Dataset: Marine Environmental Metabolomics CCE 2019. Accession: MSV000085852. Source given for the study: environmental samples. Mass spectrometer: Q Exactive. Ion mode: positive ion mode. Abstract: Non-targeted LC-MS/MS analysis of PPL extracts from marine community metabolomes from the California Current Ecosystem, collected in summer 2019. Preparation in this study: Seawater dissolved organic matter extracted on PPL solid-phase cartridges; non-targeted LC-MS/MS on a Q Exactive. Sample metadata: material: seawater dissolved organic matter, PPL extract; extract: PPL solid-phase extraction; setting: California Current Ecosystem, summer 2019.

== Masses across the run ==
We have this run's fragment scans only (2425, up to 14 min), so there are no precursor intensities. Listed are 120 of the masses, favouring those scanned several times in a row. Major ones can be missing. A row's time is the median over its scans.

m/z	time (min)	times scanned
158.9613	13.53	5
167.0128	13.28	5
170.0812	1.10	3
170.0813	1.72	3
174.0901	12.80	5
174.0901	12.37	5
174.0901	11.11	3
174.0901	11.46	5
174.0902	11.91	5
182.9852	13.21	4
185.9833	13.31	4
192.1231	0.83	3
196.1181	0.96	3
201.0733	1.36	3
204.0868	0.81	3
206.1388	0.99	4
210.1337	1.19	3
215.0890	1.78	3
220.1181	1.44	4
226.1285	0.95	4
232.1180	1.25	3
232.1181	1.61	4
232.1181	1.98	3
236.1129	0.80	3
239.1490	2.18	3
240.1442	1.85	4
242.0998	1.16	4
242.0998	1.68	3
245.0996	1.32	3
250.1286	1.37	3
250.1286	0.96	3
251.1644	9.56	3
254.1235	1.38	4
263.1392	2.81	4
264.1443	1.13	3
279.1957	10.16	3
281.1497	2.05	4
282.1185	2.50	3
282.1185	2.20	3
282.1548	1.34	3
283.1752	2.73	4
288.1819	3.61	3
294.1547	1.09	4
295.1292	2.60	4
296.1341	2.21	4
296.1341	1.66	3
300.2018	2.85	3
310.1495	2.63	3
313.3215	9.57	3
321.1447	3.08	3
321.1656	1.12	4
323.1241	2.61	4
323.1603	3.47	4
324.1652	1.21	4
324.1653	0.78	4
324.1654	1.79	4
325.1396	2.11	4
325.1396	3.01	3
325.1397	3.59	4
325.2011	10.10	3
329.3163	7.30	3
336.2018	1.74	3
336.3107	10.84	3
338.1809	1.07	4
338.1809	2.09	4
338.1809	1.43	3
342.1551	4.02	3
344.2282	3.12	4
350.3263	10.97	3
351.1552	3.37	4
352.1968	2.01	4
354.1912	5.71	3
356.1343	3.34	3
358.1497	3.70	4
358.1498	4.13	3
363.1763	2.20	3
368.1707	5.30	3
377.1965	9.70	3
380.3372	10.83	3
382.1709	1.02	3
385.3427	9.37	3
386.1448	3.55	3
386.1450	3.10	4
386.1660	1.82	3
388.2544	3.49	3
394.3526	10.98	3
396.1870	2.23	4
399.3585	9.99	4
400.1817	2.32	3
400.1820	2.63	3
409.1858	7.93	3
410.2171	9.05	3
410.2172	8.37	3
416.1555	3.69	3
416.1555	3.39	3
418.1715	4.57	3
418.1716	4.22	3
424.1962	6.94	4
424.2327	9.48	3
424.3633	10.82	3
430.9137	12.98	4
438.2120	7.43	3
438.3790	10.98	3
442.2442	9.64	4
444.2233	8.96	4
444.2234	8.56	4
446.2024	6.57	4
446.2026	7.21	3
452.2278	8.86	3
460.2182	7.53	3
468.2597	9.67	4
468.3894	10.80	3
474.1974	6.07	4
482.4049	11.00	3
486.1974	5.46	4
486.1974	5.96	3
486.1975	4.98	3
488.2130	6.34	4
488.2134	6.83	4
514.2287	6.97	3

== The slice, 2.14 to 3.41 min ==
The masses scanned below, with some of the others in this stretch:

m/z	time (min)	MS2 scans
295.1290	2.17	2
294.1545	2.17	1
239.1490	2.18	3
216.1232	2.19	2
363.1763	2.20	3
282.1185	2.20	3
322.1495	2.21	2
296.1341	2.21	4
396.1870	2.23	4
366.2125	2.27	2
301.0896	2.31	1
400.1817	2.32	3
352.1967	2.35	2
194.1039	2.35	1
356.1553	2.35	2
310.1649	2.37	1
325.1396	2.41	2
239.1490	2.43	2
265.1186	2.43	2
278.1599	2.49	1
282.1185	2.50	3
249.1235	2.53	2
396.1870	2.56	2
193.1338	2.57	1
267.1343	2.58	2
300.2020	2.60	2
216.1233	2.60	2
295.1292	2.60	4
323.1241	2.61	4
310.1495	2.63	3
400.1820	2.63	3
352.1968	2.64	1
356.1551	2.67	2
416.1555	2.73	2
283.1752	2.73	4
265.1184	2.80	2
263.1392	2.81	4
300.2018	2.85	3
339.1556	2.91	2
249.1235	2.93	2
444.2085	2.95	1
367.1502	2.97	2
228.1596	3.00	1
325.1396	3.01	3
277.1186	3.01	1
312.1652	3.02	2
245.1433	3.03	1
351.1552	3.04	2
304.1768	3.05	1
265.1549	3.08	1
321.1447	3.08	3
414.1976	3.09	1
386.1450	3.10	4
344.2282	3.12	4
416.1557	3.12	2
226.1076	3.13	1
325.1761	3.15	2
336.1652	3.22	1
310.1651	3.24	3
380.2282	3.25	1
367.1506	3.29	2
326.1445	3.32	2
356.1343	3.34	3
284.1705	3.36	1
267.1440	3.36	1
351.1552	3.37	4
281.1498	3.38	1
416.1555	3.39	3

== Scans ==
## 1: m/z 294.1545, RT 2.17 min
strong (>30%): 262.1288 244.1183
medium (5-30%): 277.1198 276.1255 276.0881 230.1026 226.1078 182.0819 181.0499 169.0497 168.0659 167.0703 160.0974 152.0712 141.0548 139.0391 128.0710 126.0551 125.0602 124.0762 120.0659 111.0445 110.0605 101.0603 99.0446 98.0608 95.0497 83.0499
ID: Likely formula C12H23NO7 ([M+H]+, ion C12H24NO7+).
Annotated peaks: m/z 83.0499 C5H7O+; m/z 95.0497 C6H7O+; m/z 98.0608 C5H8NO+; m/z 99.0446 C5H7O2+; m/z 101.0603 C5H9O2+; m/z 110.0605 C6H8NO+; m/z 111.0445 C6H7O2+; m/z 120.0659 C4H10NO3+; m/z 124.0762 C7H10NO+; m/z 125.0602 C7H9O2+; m/z 126.0551 C6H8NO2+; m/z 128.0710 C6H10NO2+; m/z 139.0391 C7H7O3+; m/z 141.0548 C7H9O3+; m/z 152.0712 C8H10NO2+; m/z 160.0974 C7H14NO3+; m/z 167.0703 C9H11O3+; m/z 181.0499 C9H9O4+; m/z 182.0819 C9H12NO3+; m/z 226.1078 C11H16NO4+; m/z 230.1026 C10H16NO5+; m/z 244.1183 C11H18NO5+; m/z 262.1288 C11H20NO6+ loss of CH4O

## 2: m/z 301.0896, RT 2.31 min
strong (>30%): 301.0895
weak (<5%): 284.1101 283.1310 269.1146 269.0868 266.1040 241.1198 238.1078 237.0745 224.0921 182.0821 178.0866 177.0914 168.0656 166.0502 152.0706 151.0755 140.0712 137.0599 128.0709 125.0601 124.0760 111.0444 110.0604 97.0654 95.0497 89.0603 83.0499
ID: Composition C11H18NaO8+; not identified further. Another ion of the same compound would help confirm this.

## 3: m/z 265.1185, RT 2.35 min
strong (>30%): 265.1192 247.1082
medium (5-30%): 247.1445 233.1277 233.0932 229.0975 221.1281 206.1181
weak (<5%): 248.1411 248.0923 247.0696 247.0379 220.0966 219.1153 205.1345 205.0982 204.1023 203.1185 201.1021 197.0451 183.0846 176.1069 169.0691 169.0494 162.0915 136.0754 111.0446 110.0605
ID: Tentative composition C13H17N2O4+.
Annotated peaks: m/z 110.0605 C6H8NO+; m/z 111.0446 C6H7O2+; m/z 136.0754 C8H10NO+; m/z 162.0915 C10H12NO+; m/z 169.0494 C8H9O4+ loss of C5H8N2; m/z 176.1069 C11H14NO+ loss of C2H3NO3; m/z 201.1021 C12H13N2O+ loss of CH2O2 + H2O; m/z 203.1185 C12H15N2O+ loss of CH2O3; m/z 204.1023 C12H14NO2+ loss of CH3NO2; m/z 205.0982 C11H13N2O2+ loss of C2H4O2; m/z 206.1181 C12H16NO2+ loss of CHNO2; m/z 220.0966 C12H14NO3+ loss of CH3NO; m/z 229.0975 C13H13N2O2+ loss of 2 H2O; m/z 233.0932 C12H13N2O3+ loss of CH4O; m/z 247.1082 C13H15N2O3+ loss of H2O; m/z 248.0923 C13H14NO4+ loss of NH3; m/z 265.1192 C13H17N2O4+ (precursor)

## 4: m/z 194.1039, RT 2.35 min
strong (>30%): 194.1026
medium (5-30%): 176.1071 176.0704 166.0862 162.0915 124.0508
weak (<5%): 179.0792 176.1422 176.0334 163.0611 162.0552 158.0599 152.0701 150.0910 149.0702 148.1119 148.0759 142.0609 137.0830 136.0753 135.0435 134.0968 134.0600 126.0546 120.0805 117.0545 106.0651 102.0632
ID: Losses from the precursor: CH5N to 163.0611. Low-mass fragments fit 163.0611 C6H11O5+, 137.0830 C6H9N4+, 134.0968 C9H12N+, 124.0508 C5H6N3O+, 117.0545 C5H9O3+.

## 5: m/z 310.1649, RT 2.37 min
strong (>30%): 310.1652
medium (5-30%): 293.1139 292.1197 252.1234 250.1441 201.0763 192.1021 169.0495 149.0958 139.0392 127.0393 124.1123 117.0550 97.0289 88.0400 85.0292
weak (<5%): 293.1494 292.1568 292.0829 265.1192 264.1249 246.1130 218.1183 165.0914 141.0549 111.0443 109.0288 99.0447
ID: Tentative composition C16H24NO5+.
Annotated peaks: m/z 85.0292 C4H5O2+; m/z 88.0400 C3H6NO2+; m/z 97.0289 C5H5O2+; m/z 99.0447 C5H7O2+; m/z 109.0288 C6H5O2+; m/z 111.0443 C6H7O2+; m/z 117.0550 C5H9O3+; m/z 124.1123 C8H14N+; m/z 127.0393 C6H7O3+; m/z 139.0392 C7H7O3+; m/z 141.0549 C7H9O3+; m/z 149.0958 C10H13O+; m/z 165.0914 C10H13O2+; m/z 169.0495 C8H9O4+; m/z 192.1021 C11H14NO2+; m/z 201.0763 C9H13O5+; m/z 218.1183 C13H16NO2+ loss of C3H8O3; m/z 246.1130 C14H16NO3+; m/z 250.1441 C14H20NO3+ loss of C2H4O2; m/z 252.1234 C13H18NO4+ loss of C3H6O; m/z 264.1249 C14H18NO4+ loss of C2H6O; m/z 310.1652 C16H24NO5+ (precursor)

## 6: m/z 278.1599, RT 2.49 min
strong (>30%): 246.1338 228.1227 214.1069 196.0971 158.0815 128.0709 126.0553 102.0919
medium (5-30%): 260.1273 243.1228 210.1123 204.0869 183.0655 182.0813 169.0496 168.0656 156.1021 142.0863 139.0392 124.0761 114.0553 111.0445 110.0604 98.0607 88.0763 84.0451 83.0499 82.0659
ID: Likely formula C12H23NO6 ([M+H]+, ion C12H24NO6+).
Annotated peaks: m/z 82.0659 C5H8N+; m/z 83.0499 C5H7O+; m/z 84.0451 C4H6NO+; m/z 88.0763 C4H10NO+; m/z 98.0607 C5H8NO+; m/z 102.0919 C5H12NO+; m/z 110.0604 C6H8NO+; m/z 111.0445 C6H7O2+; m/z 114.0553 C5H8NO2+; m/z 124.0761 C7H10NO+; m/z 126.0553 C6H8NO2+; m/z 128.0709 C6H10NO2+; m/z 139.0392 C7H7O3+; m/z 142.0863 C7H12NO2+; m/z 156.1021 C8H14NO2+; m/z 158.0815 C7H12NO3+; m/z 182.0813 C9H12NO3+; m/z 183.0655 C9H11O4+; m/z 196.0971 C10H14NO3+; m/z 204.0869 C8H14NO5+ loss of C4H10O; m/z 210.1123 C11H16NO3+; m/z 243.1228 C12H19O5+ loss of H2O + NH3; m/z 246.1338 C11H20NO5+ loss of CH4O

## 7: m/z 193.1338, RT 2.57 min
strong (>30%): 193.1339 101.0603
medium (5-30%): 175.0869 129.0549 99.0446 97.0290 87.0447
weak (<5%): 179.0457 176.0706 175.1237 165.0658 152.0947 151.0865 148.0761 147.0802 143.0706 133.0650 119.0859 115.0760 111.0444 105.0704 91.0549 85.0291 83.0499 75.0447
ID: Tentative composition C11H17N2O+.

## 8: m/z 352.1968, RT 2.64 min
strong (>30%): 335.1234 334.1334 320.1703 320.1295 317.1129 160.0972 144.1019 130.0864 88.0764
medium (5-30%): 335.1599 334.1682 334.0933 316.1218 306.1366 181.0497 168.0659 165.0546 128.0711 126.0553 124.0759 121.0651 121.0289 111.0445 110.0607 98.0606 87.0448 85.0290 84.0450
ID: Likely formula C15H29NO8 ([M+H]+, ion C15H30NO8+). Likely class: Organooxygen compounds.
Annotated peaks: m/z 84.0450 C4H6NO+; m/z 85.0290 C4H5O2+; m/z 87.0448 C4H7O2+; m/z 88.0764 C4H10NO+; m/z 98.0606 C5H8NO+; m/z 110.0607 C6H8NO+; m/z 111.0445 C6H7O2+; m/z 121.0289 C7H5O2+; m/z 121.0651 C8H9O+; m/z 124.0759 C7H10NO+; m/z 126.0553 C6H8NO2+; m/z 128.0711 C6H10NO2+; m/z 130.0864 C6H12NO2+; m/z 144.1019 C7H14NO2+; m/z 160.0972 C7H14NO3+; m/z 165.0546 C9H9O3+; m/z 168.0659 C8H10NO3+; m/z 181.0497 C9H9O4+; m/z 320.1703 C14H26NO7+ loss of CH4O

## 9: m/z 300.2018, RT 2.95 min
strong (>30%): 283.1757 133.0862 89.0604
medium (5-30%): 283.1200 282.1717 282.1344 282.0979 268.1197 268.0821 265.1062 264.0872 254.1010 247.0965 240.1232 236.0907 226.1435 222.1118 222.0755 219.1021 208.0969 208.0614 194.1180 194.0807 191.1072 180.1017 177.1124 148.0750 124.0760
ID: [M+NH4]+ of C12H26O7; best candidate, uncertain: Hexaethylene glycol, OCCOCCOCCOCCOCCOCCO.
Candidates for C12H26O7 [M+NH4]+, with the chance of each: Hexaethylene glycol, OCCOCCOCCOCCOCCOCCO (0.56); something else (0.44)
Annotated peaks: m/z 89.0604 C4H9O2+; m/z 133.0862 C6H13O3+; m/z 283.1757 C12H27O7+ loss of NH3

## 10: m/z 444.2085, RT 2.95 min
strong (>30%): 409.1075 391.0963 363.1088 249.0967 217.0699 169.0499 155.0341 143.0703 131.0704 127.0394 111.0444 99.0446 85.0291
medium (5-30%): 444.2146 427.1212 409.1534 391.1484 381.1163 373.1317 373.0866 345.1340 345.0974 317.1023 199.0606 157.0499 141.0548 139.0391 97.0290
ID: Low-mass fragments fit 143.0703 C7H11O3+, 141.0548 C7H9O3+, 139.0391 C7H7O3+, 131.0704 C6H11O3+, 127.0394 C6H7O3+, 111.0444 C6H7O2+, 99.0446 C5H7O2+, 97.0290 C5H5O2+, 85.0291 C4H5O2+.

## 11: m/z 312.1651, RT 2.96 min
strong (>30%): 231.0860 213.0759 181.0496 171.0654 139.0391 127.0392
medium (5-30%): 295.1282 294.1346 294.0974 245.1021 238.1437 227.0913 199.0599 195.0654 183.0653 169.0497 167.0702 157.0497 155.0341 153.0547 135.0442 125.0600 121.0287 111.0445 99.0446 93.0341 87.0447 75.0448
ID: Likely formula C12H22O8 ([M+NH4]+, ion C12H26NO8+).
Annotated peaks: m/z 75.0448 C3H7O2+; m/z 87.0447 C4H7O2+; m/z 93.0341 C6H5O+; m/z 99.0446 C5H7O2+; m/z 111.0445 C6H7O2+; m/z 121.0287 C7H5O2+; m/z 125.0600 C7H9O2+; m/z 127.0392 C6H7O3+; m/z 135.0442 C8H7O2+; m/z 139.0391 C7H7O3+; m/z 153.0547 C8H9O3+; m/z 155.0341 C7H7O4+; m/z 157.0497 C7H9O4+; m/z 167.0702 C9H11O3+; m/z 169.0497 C8H9O4+; m/z 171.0654 C8H11O4+; m/z 181.0496 C9H9O4+; m/z 183.0653 C9H11O4+; m/z 195.0654 C10H11O4+; m/z 199.0599 C9H11O5+; m/z 213.0759 C10H13O5+; m/z 227.0913 C11H15O5+; m/z 245.1021 C11H17O6+

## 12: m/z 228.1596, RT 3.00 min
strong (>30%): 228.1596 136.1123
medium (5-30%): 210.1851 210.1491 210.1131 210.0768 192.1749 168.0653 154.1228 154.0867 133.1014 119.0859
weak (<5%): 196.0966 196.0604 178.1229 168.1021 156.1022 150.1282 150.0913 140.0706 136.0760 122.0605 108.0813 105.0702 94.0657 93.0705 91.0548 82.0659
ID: Likely formula C12H21NO3 ([M+H]+, ion C12H22NO3+).
Annotated peaks: m/z 82.0659 C5H8N+; m/z 91.0548 C7H7+; m/z 93.0705 C7H9+; m/z 94.0657 C6H8N+; m/z 105.0702 C8H9+; m/z 108.0813 C7H10N+; m/z 119.0859 C9H11+; m/z 122.0605 C7H8NO+; m/z 133.1014 C10H13+; m/z 136.1123 C9H14N+ loss of C3H8O3; m/z 140.0706 C7H10NO2+ loss of C5H12O; m/z 150.0913 C9H12NO+; m/z 150.1282 C10H16N+ loss of C2H6O3; m/z 154.0867 C8H12NO2+ loss of C4H10O; m/z 154.1228 C9H16NO+ loss of C3H6O2; m/z 156.1022 C8H14NO2+ loss of C4H8O; m/z 168.1021 C9H14NO2+ loss of C3H8O; m/z 178.1229 C11H16NO+; m/z 210.1491 C12H20NO2+ loss of H2O; m/z 228.1596 C12H22NO3+ (precursor)

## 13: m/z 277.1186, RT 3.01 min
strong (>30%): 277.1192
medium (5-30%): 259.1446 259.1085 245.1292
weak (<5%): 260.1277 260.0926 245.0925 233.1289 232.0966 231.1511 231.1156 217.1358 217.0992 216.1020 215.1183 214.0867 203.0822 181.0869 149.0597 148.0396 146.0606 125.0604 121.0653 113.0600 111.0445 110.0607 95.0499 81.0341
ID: Composition C14H17N2O4+; not identified further.
Annotated peaks: m/z 81.0341 C5H5O+; m/z 95.0499 C6H7O+; m/z 110.0607 C6H8NO+; m/z 111.0445 C6H7O2+; m/z 113.0600 C6H9O2+; m/z 121.0653 C8H9O+; m/z 125.0604 C7H9O2+; m/z 146.0606 C9H8NO+; m/z 148.0396 C8H6NO2+; m/z 149.0597 C9H9O2+; m/z 181.0869 C10H13O3+ loss of C4H4N2O; m/z 203.0822 C11H11N2O2+ loss of C3H6O2; m/z 214.0867 C13H12NO2+ loss of CH5NO2; m/z 215.1183 C13H15N2O+ loss of CH2O3; m/z 216.1020 C13H14NO2+ loss of CH3NO2; m/z 233.1289 C13H17N2O2+ loss of CO2; m/z 245.0925 C13H13N2O3+ loss of CH4O; m/z 259.1085 C14H15N2O3+ loss of H2O; m/z 260.0926 C14H14NO4+ loss of NH3; m/z 277.1192 C14H17N2O4+ (precursor)

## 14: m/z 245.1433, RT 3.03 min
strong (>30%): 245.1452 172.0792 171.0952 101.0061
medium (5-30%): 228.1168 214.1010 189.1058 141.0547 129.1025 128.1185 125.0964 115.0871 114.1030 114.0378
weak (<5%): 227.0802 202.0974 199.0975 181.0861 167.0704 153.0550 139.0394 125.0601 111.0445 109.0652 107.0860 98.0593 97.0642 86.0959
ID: C10H21N4OS+ fits the precursor's mass; [M+H]+ of C10H20N4OS. Structure not assigned.
Annotated peaks: m/z 86.0959 C5H12N+; m/z 101.0061 C4H5OS+; m/z 107.0860 C8H11+; m/z 109.0652 C7H9O+; m/z 114.0378 C5H8NS+; m/z 114.1030 C5H12N3+; m/z 115.0871 C5H11N2O+; m/z 125.0964 C8H13O+; m/z 128.1185 C6H14N3+; m/z 129.1025 C6H13N2O+; m/z 171.0952 C8H15N2S+ loss of C2H6N2O; m/z 172.0792 C8H14NOS+ loss of C2H7N3; m/z 189.1058 C8H17N2OS+ loss of C2H4N2; m/z 214.1010 C9H16N3OS+ loss of CH5N; m/z 228.1168 C10H18N3OS+ loss of NH3; m/z 245.1452 C10H21N4OS+ (precursor)

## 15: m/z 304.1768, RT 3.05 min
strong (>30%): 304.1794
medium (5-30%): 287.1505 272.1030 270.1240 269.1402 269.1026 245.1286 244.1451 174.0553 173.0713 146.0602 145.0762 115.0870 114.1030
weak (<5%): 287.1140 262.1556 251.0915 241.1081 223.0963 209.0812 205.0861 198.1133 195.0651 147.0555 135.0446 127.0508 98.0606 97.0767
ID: Likely formula C15H21N5O2 ([M+H]+, ion C15H22N5O2+).
Annotated peaks: m/z 97.0767 C5H9N2+; m/z 98.0606 C5H8NO+; m/z 114.1030 C5H12N3+; m/z 115.0870 C5H11N2O+; m/z 127.0508 C5H7N2O2+; m/z 135.0446 C8H7O2+; m/z 145.0762 C9H9N2+; m/z 146.0602 C9H8NO+; m/z 147.0555 C8H7N2O+; m/z 173.0713 C10H9N2O+; m/z 174.0553 C10H8NO2+; m/z 244.1451 C14H18N3O+ loss of CH4N2O; m/z 245.1286 C14H17N2O2+ loss of CH5N3; m/z 262.1556 C14H20N3O2+ loss of CH2N2; m/z 269.1402 C15H17N4O+ loss of H2O + NH3; m/z 287.1505 C15H19N4O2+ loss of NH3; m/z 304.1794 C15H22N5O2+ (precursor)

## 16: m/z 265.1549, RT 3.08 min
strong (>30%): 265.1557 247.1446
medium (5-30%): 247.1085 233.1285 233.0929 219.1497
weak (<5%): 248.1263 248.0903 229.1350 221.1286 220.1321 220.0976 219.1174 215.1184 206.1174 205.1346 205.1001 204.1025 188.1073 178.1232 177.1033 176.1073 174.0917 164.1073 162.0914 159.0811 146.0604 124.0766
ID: Composition C14H21N2O3+; not identified further.
Annotated peaks: m/z 124.0766 C7H10NO+; m/z 146.0604 C9H8NO+; m/z 162.0914 C10H12NO+; m/z 164.1073 C10H14NO+; m/z 176.1073 C11H14NO+ loss of C3H7NO2; m/z 177.1033 C10H13N2O+ loss of C4H8O2; m/z 178.1232 C11H16NO+ loss of C3H5NO2; m/z 204.1025 C12H14NO2+ loss of C2H7NO; m/z 205.1346 C12H17N2O+ loss of C2H4O2; m/z 206.1174 C12H16NO2+ loss of C2H5NO; m/z 215.1184 C13H15N2O+; m/z 219.1497 C13H19N2O+ loss of CH2O2; m/z 220.0976 C12H14NO3+ loss of C2H7N; m/z 229.1350 C14H17N2O+ loss of 2 H2O; m/z 233.1285 C13H17N2O2+ loss of CH4O; m/z 247.1446 C14H19N2O2+ loss of H2O; m/z 265.1557 C14H21N2O3+ (precursor)

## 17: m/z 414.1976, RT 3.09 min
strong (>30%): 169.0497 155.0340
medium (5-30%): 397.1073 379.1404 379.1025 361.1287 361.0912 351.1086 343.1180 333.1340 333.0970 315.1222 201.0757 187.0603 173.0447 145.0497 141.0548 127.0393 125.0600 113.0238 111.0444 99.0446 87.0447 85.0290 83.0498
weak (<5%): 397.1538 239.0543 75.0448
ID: Likely formula C16H28O11 ([M+NH4]+, ion C16H32NO11+).
Annotated peaks: m/z 75.0448 C3H7O2+; m/z 83.0498 C5H7O+; m/z 85.0290 C4H5O2+; m/z 87.0447 C4H7O2+; m/z 99.0446 C5H7O2+; m/z 111.0444 C6H7O2+; m/z 113.0238 C5H5O3+; m/z 125.0600 C7H9O2+; m/z 127.0393 C6H7O3+; m/z 141.0548 C7H9O3+; m/z 145.0497 C6H9O4+; m/z 155.0340 C7H7O4+; m/z 169.0497 C8H9O4+; m/z 173.0447 C7H9O5+; m/z 187.0603 C8H11O5+; m/z 201.0757 C9H13O5+

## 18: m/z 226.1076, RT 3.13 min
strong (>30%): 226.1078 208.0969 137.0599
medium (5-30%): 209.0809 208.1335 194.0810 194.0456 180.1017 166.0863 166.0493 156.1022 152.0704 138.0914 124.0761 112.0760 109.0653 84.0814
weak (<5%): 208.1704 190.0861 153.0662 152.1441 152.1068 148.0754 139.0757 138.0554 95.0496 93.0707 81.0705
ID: Likely formula C11H15NO4 ([M+H]+, ion C11H16NO4+).
Annotated peaks: m/z 81.0705 C6H9+; m/z 84.0814 C5H10N+; m/z 93.0707 C7H9+; m/z 95.0496 C6H7O+; m/z 109.0653 C7H9O+; m/z 112.0760 C6H10NO+; m/z 124.0761 C7H10NO+; m/z 137.0599 C8H9O2+ loss of C3H7NO2; m/z 138.0554 C7H8NO2+ loss of C4H8O2; m/z 138.0914 C8H12NO+ loss of C3H4O3; m/z 139.0757 C8H11O2+ loss of C3H5NO2; m/z 148.0754 C9H10NO+ loss of C2H6O3; m/z 152.0704 C8H10NO2+ loss of C3H6O2; m/z 152.1068 C9H14NO+ loss of C2H2O3; m/z 156.1022 C8H14NO2+ loss of C3H2O2; m/z 166.0863 C9H12NO2+ loss of C2H4O2; m/z 180.1017 C10H14NO2+ loss of CH2O2; m/z 190.0861 C11H12NO2+ loss of 2 H2O; m/z 194.0810 C10H12NO3+ loss of CH4O; m/z 208.0969 C11H14NO3+ loss of H2O; m/z 209.0809 C11H13O4+ loss of NH3; m/z 226.1078 C11H16NO4+ (precursor)

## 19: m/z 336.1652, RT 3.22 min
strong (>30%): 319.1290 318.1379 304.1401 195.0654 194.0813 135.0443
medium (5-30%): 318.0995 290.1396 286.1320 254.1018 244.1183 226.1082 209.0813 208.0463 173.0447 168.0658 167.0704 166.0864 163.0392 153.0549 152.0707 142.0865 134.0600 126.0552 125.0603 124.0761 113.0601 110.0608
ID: Likely calcium adduct ion: CaC9H29N4O5Na+.

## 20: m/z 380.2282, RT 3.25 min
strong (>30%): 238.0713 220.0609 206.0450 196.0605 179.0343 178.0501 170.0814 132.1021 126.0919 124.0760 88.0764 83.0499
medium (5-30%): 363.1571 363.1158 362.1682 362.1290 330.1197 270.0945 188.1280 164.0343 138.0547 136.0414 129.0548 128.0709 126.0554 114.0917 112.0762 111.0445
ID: Low-mass fragments fit 132.1021 C6H14NO2+, 129.0548 C6H9O3+, 128.0709 C6H10NO2+, 126.0919 C7H12NO+, 126.0554 C6H8NO2+, 124.0760 C7H10NO+, 114.0917 C6H12NO+, 112.0762 C6H10NO+, 111.0445 C6H7O2+, 88.0764 C4H10NO+, 83.0499 C5H7O+.

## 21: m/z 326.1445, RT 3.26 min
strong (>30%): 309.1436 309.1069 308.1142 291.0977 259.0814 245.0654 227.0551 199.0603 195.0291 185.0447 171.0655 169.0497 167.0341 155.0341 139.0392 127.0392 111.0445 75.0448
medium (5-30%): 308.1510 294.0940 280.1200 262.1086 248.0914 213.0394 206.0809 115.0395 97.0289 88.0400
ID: Composition C12H24NO9+; not identified further.
Annotated peaks: m/z 75.0448 C3H7O2+; m/z 97.0289 C5H5O2+; m/z 111.0445 C6H7O2+; m/z 115.0395 C5H7O3+; m/z 127.0392 C6H7O3+; m/z 139.0392 C7H7O3+; m/z 155.0341 C7H7O4+; m/z 167.0341 C8H7O4+; m/z 169.0497 C8H9O4+; m/z 171.0655 C8H11O4+; m/z 195.0291 C9H7O5+; m/z 199.0603 C9H11O5+; m/z 213.0394 C9H9O6+; m/z 227.0551 C10H11O6+; m/z 259.0814 C11H15O7+

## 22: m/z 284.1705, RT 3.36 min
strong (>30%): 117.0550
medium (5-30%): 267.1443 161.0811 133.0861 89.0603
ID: [M+NH4]+ of C11H22O7; best candidate, uncertain: COC(=O)COCCOCCOCCOCCO. Likely class: Carboxylic acids and derivatives.
Candidates for C11H22O7 [M+NH4]+, with the chance of each: COC(=O)COCCOCCOCCOCCO (0.69); something else (0.31)
Annotated peaks: m/z 89.0603 C4H9O2+; m/z 117.0550 C5H9O3+; m/z 133.0861 C6H13O3+; m/z 267.1443 C11H23O7+ loss of NH3

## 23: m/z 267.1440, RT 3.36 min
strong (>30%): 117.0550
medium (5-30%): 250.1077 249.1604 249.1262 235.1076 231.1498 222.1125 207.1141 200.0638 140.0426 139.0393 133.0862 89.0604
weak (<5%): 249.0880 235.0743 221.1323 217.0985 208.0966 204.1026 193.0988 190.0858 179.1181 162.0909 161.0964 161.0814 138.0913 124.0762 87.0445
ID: Elutes with scan 22, and the two masses fit one molecule, C11H22O7, as [M+NH4]+ there and [M+H]+ here. So this ion is probably C11H23O7+.
Annotated peaks: m/z 89.0604 C4H9O2+; m/z 117.0550 C5H9O3+; m/z 133.0862 C6H13O3+; m/z 139.0393 C7H7O3+

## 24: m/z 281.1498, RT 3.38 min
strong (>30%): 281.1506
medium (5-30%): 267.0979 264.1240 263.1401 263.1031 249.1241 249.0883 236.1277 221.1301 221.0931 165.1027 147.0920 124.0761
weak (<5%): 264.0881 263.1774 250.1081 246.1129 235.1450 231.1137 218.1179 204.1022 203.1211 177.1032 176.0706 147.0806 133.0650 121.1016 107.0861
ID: Tentative composition C14H21N2O4+.
Annotated peaks: m/z 107.0861 C8H11+; m/z 121.1016 C9H13+; m/z 124.0761 C7H10NO+; m/z 133.0650 C9H9O+; m/z 147.0806 C10H11O+; m/z 147.0920 C9H11N2+; m/z 165.1027 C9H13N2O+; m/z 176.0706 C10H10NO2+; m/z 177.1032 C10H13N2O+; m/z 204.1022 C12H14NO2+ loss of C2H7NO2; m/z 218.1179 C13H16NO2+ loss of CH5NO2; m/z 221.0931 C11H13N2O3+ loss of C3H8O; m/z 221.1301 C12H17N2O2+ loss of C2H4O2; m/z 231.1137 C13H15N2O2+; m/z 235.1450 C13H19N2O2+ loss of CH2O2; m/z 246.1129 C14H16NO3+ loss of H2O + NH3; m/z 249.1241 C13H17N2O3+ loss of CH4O; m/z 250.1081 C13H16NO4+ loss of CH5N; m/z 263.1401 C14H19N2O3+ loss of H2O; m/z 264.1240 C14H18NO4+ loss of NH3; m/z 281.1506 C14H21N2O4+ (precursor)

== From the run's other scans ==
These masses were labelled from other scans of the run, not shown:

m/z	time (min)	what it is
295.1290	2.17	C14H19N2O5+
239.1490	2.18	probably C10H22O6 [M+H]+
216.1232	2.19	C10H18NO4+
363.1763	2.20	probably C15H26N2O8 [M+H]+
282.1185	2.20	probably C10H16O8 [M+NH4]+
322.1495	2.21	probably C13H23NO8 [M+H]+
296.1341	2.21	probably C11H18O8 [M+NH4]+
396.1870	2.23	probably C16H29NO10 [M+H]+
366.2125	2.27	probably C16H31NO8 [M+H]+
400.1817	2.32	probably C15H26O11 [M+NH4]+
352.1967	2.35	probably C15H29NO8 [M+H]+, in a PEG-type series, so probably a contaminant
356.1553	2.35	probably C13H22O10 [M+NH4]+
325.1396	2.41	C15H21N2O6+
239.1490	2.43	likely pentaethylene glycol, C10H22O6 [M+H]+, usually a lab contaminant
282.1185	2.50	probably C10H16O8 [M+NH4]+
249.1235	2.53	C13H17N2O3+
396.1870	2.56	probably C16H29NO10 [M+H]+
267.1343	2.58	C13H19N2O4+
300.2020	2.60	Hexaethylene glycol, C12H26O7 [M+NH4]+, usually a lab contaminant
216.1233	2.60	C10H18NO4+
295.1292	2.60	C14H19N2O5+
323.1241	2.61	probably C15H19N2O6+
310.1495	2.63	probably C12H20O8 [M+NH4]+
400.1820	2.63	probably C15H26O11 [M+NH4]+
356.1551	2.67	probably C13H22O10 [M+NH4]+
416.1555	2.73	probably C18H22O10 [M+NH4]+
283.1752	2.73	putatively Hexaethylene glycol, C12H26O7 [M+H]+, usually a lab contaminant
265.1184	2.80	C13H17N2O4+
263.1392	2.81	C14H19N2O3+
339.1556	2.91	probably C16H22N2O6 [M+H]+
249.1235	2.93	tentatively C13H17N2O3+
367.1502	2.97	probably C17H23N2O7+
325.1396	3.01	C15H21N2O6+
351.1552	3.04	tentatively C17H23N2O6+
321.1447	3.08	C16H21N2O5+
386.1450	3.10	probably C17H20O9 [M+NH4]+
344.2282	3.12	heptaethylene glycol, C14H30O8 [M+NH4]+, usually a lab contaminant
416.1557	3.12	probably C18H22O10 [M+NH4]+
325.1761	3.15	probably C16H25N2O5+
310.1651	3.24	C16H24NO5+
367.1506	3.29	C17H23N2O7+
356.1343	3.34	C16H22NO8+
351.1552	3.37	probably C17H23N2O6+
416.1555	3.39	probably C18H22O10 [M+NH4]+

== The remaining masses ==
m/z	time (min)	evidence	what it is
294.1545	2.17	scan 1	probably C12H23NO7 [M+H]+
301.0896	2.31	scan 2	probably C11H18NaO8+
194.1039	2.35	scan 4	not assigned
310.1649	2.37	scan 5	tentatively C16H24NO5+
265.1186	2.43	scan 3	tentatively C13H17N2O4+
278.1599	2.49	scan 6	probably C12H23NO6 [M+H]+
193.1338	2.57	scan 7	tentatively C11H17N2O+
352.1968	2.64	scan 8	probably C15H29NO8 [M+H]+
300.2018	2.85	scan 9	tentatively Hexaethylene glycol, C12H26O7 [M+NH4]+, usually a lab contaminant
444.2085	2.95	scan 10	not assigned
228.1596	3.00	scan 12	probably C12H21NO3 [M+H]+
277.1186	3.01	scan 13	C14H17N2O4+
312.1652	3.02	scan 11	probably C12H22O8 [M+NH4]+
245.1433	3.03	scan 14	probably C10H20N4OS [M+H]+
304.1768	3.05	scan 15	probably C15H21N5O2 [M+H]+
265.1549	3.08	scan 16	C14H21N2O3+
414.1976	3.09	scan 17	probably C16H28O11 [M+NH4]+
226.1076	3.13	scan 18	probably C11H15NO4 [M+H]+
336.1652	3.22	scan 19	probably a calcium adduct ion
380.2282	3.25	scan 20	not assigned
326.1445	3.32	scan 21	C12H24NO9+
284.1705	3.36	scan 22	tentatively COC(=O)COCCOCCOCCOCCO, C11H22O7 [M+NH4]+, usually a lab contaminant
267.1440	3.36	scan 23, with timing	probably [M+H]+ of the molecule that gives 284.1705 (tentatively COC(=O)COCCOCCOCCOCCO), usually a lab contaminant
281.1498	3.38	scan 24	tentatively C14H21N2O4+

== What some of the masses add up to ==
- At 3.36 min, 2 masses probably come from one molecule, tentatively COC(=O)COCCOCCOCCOCCO (C11H22O7), usually a lab contaminant: 284.1705 [M+NH4]+ and 267.1440 [M+H]+.